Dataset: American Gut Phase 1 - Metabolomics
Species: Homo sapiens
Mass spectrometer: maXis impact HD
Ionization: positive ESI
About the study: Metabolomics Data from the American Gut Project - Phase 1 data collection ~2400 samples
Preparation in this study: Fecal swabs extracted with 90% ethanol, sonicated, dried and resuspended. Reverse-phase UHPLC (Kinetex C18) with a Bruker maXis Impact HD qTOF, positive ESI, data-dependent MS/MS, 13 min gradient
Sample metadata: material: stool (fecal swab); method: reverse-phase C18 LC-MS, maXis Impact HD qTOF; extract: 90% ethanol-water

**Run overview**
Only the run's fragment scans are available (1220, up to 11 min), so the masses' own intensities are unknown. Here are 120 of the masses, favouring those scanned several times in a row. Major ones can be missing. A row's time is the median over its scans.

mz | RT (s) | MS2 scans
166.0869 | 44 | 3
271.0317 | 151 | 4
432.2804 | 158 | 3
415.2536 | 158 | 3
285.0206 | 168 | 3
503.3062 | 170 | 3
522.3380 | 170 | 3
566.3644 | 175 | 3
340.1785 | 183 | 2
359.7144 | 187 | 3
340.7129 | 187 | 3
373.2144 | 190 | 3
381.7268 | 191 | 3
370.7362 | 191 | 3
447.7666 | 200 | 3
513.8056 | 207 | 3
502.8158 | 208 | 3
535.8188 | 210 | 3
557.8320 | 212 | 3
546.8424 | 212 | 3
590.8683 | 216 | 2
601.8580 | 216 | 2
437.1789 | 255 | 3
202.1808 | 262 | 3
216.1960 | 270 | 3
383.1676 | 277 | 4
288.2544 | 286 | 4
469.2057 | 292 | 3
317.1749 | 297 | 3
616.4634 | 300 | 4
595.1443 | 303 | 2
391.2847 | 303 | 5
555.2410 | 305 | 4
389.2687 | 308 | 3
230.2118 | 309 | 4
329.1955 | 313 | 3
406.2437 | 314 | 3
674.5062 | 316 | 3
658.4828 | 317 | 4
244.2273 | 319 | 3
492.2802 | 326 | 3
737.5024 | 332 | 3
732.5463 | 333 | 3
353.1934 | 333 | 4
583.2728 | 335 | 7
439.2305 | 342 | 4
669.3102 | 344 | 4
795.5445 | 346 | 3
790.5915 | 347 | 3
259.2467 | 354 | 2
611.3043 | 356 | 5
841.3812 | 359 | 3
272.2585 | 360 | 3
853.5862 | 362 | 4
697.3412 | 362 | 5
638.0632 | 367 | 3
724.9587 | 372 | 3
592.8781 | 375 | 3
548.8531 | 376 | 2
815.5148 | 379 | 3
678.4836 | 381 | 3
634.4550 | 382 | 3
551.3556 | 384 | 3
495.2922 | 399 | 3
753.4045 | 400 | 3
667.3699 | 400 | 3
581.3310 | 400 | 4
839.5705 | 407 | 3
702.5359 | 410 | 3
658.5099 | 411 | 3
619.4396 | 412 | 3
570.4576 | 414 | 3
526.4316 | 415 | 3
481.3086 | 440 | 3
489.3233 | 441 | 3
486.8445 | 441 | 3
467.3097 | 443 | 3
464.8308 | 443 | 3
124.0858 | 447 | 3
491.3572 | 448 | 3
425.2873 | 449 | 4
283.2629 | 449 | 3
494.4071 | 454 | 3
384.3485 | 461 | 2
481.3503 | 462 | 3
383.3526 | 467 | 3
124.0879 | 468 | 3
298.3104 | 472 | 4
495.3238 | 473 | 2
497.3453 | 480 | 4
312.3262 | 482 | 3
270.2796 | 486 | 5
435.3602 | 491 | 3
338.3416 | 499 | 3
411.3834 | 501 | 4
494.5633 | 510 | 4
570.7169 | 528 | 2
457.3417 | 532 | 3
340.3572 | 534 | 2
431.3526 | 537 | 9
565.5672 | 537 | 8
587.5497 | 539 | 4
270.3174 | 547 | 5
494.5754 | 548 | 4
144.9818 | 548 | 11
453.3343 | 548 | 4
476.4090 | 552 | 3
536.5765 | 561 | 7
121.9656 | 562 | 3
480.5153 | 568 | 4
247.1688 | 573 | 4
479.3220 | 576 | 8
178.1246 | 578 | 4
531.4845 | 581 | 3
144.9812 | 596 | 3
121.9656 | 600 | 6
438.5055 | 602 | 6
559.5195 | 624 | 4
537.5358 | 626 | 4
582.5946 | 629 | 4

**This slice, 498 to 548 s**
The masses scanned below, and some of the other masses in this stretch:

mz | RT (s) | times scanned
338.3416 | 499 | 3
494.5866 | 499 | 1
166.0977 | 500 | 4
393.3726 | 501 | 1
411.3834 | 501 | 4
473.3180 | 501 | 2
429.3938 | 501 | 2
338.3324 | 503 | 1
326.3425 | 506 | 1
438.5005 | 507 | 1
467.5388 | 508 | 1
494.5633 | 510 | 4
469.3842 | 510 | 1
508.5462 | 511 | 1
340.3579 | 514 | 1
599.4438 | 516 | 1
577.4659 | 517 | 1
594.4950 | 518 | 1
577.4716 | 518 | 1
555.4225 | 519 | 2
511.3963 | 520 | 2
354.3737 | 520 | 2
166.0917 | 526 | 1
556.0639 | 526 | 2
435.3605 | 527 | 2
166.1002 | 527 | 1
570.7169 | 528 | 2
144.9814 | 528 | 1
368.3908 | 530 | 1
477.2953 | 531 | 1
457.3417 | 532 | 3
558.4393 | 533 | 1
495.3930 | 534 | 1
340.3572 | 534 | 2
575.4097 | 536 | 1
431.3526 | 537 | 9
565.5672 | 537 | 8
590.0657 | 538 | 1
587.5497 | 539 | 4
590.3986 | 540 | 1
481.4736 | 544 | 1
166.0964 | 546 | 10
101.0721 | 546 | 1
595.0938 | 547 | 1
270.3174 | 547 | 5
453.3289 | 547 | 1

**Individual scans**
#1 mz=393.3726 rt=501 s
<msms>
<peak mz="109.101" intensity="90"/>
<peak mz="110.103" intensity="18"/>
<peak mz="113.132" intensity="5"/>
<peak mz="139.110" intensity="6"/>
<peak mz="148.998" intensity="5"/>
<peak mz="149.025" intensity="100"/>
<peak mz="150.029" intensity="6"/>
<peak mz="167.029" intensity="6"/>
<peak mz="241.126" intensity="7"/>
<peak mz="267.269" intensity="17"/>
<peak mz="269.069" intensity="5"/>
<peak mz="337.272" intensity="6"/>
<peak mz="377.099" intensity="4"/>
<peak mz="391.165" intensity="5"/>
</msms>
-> Ion formula probably C26H49O2+. A better scan would help confirm this.

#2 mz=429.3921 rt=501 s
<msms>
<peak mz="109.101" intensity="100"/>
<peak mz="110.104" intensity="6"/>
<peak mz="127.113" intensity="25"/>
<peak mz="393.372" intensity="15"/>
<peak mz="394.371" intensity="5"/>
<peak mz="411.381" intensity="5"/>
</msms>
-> The ion is C26H53O4+. A better scan would help confirm this. Estimated probability 0.91.
Peak formulas, by exact mass:
  109.101 C8H13+
  393.372 C26H49O2+ (2 H2O lost)
  411.381 C26H51O3+ (H2O lost)

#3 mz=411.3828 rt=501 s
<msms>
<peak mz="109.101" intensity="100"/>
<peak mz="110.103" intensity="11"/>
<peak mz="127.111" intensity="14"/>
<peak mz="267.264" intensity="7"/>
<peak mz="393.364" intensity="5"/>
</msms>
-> The ion is C26H51O3+. A better scan would help confirm this. Estimated probability 0.91.
Peak formulas, by exact mass:
  109.101 C8H13+
  127.111 C8H15O+
Ranked candidates for C26H50O3 [M+H]+:
  4-(oxolan-2-yl)butan-2-yl octadecanoate, CCCCCCCCCCCCCCCCCC(=O)OC(C)CCC1CCCO1: 0.22
  6-(oxiran-2-yl)hexyl octadecanoate, CCCCCCCCCCCCCCCCCC(=O)OCCCCCCC1CO1: 0.05
  octyl (Z,12R)-12-hydroxyoctadec-9-enoate, CCCCCCCCOC(=O)CCCCCCCC=CCC(O)CCCCCC: 0.03
  not listed: 0.70

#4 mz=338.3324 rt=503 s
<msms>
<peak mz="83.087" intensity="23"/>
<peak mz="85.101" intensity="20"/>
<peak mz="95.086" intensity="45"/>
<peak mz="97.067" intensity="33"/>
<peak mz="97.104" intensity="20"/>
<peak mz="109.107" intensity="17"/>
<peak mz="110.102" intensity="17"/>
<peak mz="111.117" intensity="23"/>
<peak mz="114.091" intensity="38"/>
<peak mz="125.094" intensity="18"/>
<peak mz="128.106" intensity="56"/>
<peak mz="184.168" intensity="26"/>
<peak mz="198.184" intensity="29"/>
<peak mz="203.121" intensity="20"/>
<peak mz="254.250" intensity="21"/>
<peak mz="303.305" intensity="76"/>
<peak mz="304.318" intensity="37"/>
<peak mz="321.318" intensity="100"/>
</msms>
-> Fragments with one fitting formula: 114.091 C6H12NO+, 111.117 C8H15+, 95.086 C7H11+, 85.101 C6H13+.

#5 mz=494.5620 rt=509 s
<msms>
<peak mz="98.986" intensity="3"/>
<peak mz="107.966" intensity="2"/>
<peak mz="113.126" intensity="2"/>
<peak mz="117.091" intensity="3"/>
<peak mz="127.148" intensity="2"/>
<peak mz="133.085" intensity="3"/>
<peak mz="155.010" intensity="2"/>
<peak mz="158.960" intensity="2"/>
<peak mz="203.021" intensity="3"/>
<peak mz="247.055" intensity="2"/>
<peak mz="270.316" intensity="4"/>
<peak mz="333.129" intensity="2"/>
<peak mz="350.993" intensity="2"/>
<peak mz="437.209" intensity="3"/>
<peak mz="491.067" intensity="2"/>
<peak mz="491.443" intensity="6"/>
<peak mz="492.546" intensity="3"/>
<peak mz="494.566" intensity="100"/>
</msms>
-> Fragments with one fitting formula: 127.148 C9H19+, 117.091 C6H13O2+.

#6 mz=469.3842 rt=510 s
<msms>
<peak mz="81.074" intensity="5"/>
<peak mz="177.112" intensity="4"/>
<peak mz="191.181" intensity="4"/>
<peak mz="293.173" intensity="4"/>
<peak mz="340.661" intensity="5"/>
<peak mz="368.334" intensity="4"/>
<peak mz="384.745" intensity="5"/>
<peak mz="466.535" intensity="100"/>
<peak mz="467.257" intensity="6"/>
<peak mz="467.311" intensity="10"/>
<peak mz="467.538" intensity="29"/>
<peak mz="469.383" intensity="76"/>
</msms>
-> Ion formula probably C26H54NaO5+. Another ion of the same compound would help confirm this. Some main peaks are unassigned, so the spectrum may be mixed.

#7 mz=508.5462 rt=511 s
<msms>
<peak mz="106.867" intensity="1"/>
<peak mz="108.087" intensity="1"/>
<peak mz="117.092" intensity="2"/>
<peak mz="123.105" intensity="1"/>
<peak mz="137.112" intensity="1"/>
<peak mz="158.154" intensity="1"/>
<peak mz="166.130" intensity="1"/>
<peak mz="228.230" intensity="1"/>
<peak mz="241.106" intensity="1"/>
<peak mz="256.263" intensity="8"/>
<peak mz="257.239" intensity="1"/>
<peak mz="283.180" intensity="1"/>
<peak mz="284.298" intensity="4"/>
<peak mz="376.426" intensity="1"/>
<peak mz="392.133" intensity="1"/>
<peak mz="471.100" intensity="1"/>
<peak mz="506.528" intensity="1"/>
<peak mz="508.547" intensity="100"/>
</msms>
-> Ion formula probably C34H70NO+. A better scan would help confirm this.

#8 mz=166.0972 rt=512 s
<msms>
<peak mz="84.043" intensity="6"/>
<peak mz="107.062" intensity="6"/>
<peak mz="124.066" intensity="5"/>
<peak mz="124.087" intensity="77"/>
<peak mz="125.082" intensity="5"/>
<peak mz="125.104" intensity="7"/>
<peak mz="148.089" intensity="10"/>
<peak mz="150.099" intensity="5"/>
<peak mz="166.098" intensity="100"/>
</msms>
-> C8H12N3O+; most likely C8H11N3O as [M+H]+. No structure assigned. A better scan would help confirm this. Estimated probability 0.92.
Peak formulas, by exact mass:
  124.087 C6H10N3+ (C2H2O lost)
  166.098 C8H12N3O+ (precursor)

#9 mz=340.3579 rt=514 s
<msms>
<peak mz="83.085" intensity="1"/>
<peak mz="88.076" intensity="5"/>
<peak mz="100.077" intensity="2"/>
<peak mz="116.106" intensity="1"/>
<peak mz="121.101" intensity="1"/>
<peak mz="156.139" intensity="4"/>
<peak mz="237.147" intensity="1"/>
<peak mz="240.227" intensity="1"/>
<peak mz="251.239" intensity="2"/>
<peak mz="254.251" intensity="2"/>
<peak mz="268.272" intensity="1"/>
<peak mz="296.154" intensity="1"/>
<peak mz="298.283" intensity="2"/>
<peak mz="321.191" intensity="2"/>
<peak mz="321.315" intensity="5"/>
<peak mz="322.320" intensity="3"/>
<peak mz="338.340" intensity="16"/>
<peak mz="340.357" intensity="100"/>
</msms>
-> Ion formula probably C22H46NO+.

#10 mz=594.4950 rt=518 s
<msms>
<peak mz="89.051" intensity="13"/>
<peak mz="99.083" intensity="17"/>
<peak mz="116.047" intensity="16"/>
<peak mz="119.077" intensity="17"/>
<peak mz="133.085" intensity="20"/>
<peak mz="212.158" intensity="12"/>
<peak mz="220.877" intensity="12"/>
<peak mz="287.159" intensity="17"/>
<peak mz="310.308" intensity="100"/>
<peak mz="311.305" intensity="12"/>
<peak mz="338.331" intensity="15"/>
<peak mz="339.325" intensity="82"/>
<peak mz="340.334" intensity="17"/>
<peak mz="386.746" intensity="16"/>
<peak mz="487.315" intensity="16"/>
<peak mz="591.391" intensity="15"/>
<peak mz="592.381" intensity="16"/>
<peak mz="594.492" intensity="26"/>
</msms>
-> Ion formula probably C32H68NO8+. A better scan would help confirm this. Some main peaks are unassigned, so the spectrum may be mixed.

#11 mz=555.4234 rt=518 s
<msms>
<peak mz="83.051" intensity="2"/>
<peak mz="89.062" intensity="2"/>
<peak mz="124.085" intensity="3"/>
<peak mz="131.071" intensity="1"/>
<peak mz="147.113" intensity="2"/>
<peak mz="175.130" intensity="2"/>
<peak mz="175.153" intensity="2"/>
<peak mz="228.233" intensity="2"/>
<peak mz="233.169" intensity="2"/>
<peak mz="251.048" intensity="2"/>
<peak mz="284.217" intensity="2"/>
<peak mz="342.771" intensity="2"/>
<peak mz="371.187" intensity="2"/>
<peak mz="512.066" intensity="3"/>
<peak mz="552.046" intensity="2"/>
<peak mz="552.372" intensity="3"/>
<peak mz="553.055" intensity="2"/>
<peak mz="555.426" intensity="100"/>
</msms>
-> Ion formula probably C30H60NaO7+. A better scan would help confirm this.

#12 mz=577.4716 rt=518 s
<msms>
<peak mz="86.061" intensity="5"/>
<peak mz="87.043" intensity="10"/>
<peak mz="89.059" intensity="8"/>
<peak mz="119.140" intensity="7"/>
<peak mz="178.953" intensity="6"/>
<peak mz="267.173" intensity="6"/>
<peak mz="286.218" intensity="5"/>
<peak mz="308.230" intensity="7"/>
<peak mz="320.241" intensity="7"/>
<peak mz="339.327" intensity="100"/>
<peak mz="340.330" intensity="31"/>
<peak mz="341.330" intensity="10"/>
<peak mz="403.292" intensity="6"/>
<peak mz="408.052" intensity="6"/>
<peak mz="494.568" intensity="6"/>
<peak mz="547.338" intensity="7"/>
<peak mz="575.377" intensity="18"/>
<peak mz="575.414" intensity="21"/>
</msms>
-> Fragments with one fitting formula: 89.059 C4H9O2+, 87.043 C4H7O2+, 86.061 C4H8NO+.

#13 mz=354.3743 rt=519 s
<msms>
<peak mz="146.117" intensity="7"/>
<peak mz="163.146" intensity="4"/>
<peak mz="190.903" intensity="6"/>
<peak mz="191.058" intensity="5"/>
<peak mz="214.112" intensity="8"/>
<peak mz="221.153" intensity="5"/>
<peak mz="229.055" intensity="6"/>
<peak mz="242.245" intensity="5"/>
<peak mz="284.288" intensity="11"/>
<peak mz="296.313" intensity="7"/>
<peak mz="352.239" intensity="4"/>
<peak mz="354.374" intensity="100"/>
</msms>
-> Ion formula probably C23H48NO+. A better scan would help confirm this.

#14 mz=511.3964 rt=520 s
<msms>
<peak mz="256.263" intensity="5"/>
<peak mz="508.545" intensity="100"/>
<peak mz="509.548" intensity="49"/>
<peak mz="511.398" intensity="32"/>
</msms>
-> Ion formula probably C28H56NaO6+. A better scan would help confirm this. Some main peaks are unassigned, so the spectrum may be mixed.

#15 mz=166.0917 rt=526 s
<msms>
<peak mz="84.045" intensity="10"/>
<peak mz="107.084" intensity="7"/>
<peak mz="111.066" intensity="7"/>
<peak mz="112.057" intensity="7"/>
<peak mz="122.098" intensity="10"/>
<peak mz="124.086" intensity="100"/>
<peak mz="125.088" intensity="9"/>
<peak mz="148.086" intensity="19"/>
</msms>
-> Unknown.

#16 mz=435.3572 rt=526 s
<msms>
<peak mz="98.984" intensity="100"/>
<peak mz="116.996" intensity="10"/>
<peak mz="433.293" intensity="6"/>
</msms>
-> [M+H]+ of C24H51O4P; best candidate, uncertain: Tris(2-ethylhexyl)phosphate, CCCCC(CC)COP(=O)(OCC(CC)CCCC)OCC(CC)CCCC. A better scan would help confirm this. Estimated probability 0.50.
Peak formulas, by exact mass:
  98.984 H4O4P+
Ranked candidates for C24H51O4P [M+H]+:
  Tris(2-ethylhexyl)phosphate, CCCCC(CC)COP(=O)(OCC(CC)CCCC)OCC(CC)CCCC: 0.50
  dodecyl dihexyl phosphate, CCCCCCCCCCCCOP(=O)(OCCCCCC)OCCCCCC: 0.06
  trioctyl phosphate, CCCCCCCCOP(=O)(OCCCCCCCC)OCCCCCCCC: 0.04
  not listed: 0.40

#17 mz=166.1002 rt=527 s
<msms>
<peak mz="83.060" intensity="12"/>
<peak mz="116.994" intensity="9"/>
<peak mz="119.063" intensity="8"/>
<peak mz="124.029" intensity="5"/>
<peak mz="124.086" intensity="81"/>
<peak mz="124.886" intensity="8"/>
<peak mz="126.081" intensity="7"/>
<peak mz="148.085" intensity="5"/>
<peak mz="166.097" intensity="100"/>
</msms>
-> No annotation.

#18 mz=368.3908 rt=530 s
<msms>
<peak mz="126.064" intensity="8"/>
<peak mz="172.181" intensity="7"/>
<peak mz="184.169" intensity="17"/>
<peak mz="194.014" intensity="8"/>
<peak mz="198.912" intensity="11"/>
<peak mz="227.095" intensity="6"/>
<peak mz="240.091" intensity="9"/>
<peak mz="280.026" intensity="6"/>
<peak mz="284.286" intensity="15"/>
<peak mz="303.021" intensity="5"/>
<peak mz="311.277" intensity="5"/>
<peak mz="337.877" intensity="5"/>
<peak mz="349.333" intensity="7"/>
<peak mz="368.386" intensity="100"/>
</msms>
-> Ion formula probably C24H50NO+. A better scan would help confirm this.

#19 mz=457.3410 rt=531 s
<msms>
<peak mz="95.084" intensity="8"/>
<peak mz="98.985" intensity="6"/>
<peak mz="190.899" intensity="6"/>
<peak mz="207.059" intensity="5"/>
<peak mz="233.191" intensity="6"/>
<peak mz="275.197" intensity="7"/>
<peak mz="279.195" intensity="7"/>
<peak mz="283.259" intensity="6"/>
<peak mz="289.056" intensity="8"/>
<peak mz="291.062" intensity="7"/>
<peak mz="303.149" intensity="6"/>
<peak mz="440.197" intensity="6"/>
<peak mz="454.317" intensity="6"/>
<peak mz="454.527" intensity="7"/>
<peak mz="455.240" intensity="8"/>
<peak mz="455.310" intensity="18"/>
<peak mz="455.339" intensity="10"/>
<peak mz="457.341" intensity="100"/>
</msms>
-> Appears at about the same time as scan 16, and the two masses fit one molecule, C24H51O4P, as [M+H]+ there and [M+Na]+ here. Without that clue: Ion formula probably C28H45N2O3+. A better scan would help confirm this.

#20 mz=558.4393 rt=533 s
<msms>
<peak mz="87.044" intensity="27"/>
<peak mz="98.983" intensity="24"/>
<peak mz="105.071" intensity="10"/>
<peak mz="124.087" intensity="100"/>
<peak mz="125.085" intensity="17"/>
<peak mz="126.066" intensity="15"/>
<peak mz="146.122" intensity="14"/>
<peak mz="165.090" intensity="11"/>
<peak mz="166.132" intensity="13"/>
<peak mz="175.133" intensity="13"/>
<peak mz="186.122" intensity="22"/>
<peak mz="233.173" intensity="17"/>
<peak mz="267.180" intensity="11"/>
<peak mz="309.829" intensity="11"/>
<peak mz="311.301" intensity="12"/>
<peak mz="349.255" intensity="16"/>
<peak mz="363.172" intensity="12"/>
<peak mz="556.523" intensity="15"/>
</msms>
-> Fragments with one fitting formula: 87.044 C4H7O2+.

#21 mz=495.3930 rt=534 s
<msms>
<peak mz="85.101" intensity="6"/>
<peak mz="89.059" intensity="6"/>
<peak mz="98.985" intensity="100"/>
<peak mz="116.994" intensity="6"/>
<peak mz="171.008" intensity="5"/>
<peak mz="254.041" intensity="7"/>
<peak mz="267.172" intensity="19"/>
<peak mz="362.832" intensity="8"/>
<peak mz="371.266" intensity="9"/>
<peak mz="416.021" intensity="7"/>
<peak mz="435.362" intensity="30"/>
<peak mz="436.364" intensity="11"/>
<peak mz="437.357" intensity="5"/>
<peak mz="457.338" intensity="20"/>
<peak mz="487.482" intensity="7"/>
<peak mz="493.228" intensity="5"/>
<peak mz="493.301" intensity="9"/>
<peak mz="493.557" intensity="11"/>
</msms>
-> Fragments with one fitting formula: 89.059 C4H9O2+, 85.101 C6H13+.

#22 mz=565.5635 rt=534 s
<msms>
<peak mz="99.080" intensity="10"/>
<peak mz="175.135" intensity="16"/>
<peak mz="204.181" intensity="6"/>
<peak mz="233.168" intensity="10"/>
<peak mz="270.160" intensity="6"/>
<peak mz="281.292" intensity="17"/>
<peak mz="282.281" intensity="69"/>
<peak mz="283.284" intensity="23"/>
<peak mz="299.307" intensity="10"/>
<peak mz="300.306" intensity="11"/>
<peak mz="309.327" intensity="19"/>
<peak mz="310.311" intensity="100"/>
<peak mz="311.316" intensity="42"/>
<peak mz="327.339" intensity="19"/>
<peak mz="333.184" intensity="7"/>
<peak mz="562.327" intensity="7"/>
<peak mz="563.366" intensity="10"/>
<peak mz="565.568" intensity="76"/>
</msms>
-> [M+H]+ of C36H72N2O2; a weak lead is N-[2-(hexadecanoylamino)ethyl]octadecanamide, CCCCCCCCCCCCCCCCCC(=O)NCCNC(=O)CCCCCCCCCCCCCCC or something close to it. A better scan would help confirm this. Estimated probability 0.67.
Peak formulas, by exact mass:
  99.080 C6H11O+
  175.135 C12H17N+•
  309.327 C20H41N2+
  310.311 C20H40NO+
  565.568 C36H73N2O2+ (precursor)

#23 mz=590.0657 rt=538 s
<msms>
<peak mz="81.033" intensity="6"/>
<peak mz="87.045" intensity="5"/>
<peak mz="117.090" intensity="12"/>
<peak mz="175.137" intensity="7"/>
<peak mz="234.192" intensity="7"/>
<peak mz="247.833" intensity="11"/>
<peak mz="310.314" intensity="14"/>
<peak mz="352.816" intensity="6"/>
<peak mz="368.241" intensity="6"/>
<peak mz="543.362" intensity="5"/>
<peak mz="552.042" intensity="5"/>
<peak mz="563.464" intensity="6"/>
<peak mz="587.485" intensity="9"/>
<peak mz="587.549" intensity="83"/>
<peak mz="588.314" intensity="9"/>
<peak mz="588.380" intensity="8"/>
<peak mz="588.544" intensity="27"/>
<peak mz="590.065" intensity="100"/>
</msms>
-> Reads as inorganic or metal-containing ion. A better scan would help confirm this. Estimated probability 0.78.

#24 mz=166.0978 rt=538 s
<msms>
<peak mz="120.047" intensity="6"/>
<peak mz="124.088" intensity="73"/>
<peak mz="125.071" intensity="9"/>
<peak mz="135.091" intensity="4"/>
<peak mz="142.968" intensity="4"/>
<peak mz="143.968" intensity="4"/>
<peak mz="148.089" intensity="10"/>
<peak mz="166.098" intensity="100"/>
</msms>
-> C8H12N3O+; most likely C8H11N3O as [M+H]+. No structure assigned.

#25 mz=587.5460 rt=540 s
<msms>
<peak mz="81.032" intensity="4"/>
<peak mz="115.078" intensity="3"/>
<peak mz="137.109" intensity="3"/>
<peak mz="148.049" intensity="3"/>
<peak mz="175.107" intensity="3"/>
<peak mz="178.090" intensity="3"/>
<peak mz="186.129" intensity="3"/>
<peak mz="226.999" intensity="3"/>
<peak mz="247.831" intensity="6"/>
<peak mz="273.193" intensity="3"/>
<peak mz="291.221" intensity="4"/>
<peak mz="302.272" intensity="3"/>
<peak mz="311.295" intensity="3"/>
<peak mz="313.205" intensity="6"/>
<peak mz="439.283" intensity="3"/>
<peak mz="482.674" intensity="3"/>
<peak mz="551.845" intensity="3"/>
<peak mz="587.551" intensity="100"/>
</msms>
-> Appears at about the same time as scan 22, and together they fit one molecule, C36H72N2O2, as [M+H]+ there and [M+Na]+ here. That would make the ion C36H72N2NaO2+.

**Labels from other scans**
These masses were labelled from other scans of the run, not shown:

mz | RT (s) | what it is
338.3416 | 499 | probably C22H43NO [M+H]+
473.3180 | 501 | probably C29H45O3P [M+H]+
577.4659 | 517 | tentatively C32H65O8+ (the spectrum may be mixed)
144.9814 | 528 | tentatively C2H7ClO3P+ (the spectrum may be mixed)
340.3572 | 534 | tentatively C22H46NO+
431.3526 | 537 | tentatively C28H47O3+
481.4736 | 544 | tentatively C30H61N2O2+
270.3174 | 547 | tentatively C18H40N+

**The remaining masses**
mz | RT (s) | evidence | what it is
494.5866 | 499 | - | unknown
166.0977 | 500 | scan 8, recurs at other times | probably C8H11N3O [M+H]+ (perhaps background, or a peak's tail)
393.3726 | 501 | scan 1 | tentatively C26H49O2+
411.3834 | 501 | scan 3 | probably C26H51O3+
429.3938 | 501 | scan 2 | probably C26H53O4+
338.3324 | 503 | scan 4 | unknown
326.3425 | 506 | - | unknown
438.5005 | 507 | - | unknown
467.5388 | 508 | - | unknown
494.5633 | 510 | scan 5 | unknown
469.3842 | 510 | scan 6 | tentatively C26H54NaO5+ (the spectrum may be mixed)
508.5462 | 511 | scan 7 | tentatively C34H70NO+
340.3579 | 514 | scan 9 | tentatively C22H46NO+
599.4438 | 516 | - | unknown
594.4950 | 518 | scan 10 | tentatively C32H68NO8+ (the spectrum may be mixed)
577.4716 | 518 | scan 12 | unknown
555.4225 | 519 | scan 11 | tentatively C30H60NaO7+
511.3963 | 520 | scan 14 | tentatively C28H56NaO6+ (the spectrum may be mixed)
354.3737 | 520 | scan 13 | tentatively C23H48NO+
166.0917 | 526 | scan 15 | unknown
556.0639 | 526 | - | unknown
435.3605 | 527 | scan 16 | tentatively Tris(2-ethylhexyl)phosphate, C24H51O4P [M+H]+, usually a lab contaminant
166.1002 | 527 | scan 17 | unknown
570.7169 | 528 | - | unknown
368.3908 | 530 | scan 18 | tentatively C24H50NO+
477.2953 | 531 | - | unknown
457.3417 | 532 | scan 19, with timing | tentatively C28H45N2O3+, though it may just be [M+Na]+ of the molecule that gives 435.3605 (tentatively Tris(2-ethylhexyl)phosphate), usually a lab contaminant
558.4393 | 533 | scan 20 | unknown
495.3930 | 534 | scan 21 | unknown
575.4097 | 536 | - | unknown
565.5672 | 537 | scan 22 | tentatively N-[2-(hexadecanoylamino)ethyl]octadecanamide or an isomer, C36H72N2O2 [M+H]+, usually a lab contaminant
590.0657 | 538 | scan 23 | probably an inorganic or metal-containing ion
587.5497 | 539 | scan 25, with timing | probably [M+Na]+ of the molecule that gives 565.5672 (tentatively N-[2-(hexadecanoylamino)ethyl]octadecanamide or an isomer), usually a lab contaminant
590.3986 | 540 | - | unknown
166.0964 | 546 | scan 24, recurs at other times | probably C8H11N3O [M+H]+ (perhaps background, or a peak's tail)
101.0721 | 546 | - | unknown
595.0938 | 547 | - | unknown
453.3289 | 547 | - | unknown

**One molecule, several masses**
- At 537 s, 2 masses probably come from one molecule, tentatively N-[2-(hexadecanoylamino)ethyl]octadecanamide or an isomer (C36H72N2O2), usually a lab contaminant: 565.5672 [M+H]+ and 587.5497 [M+Na]+.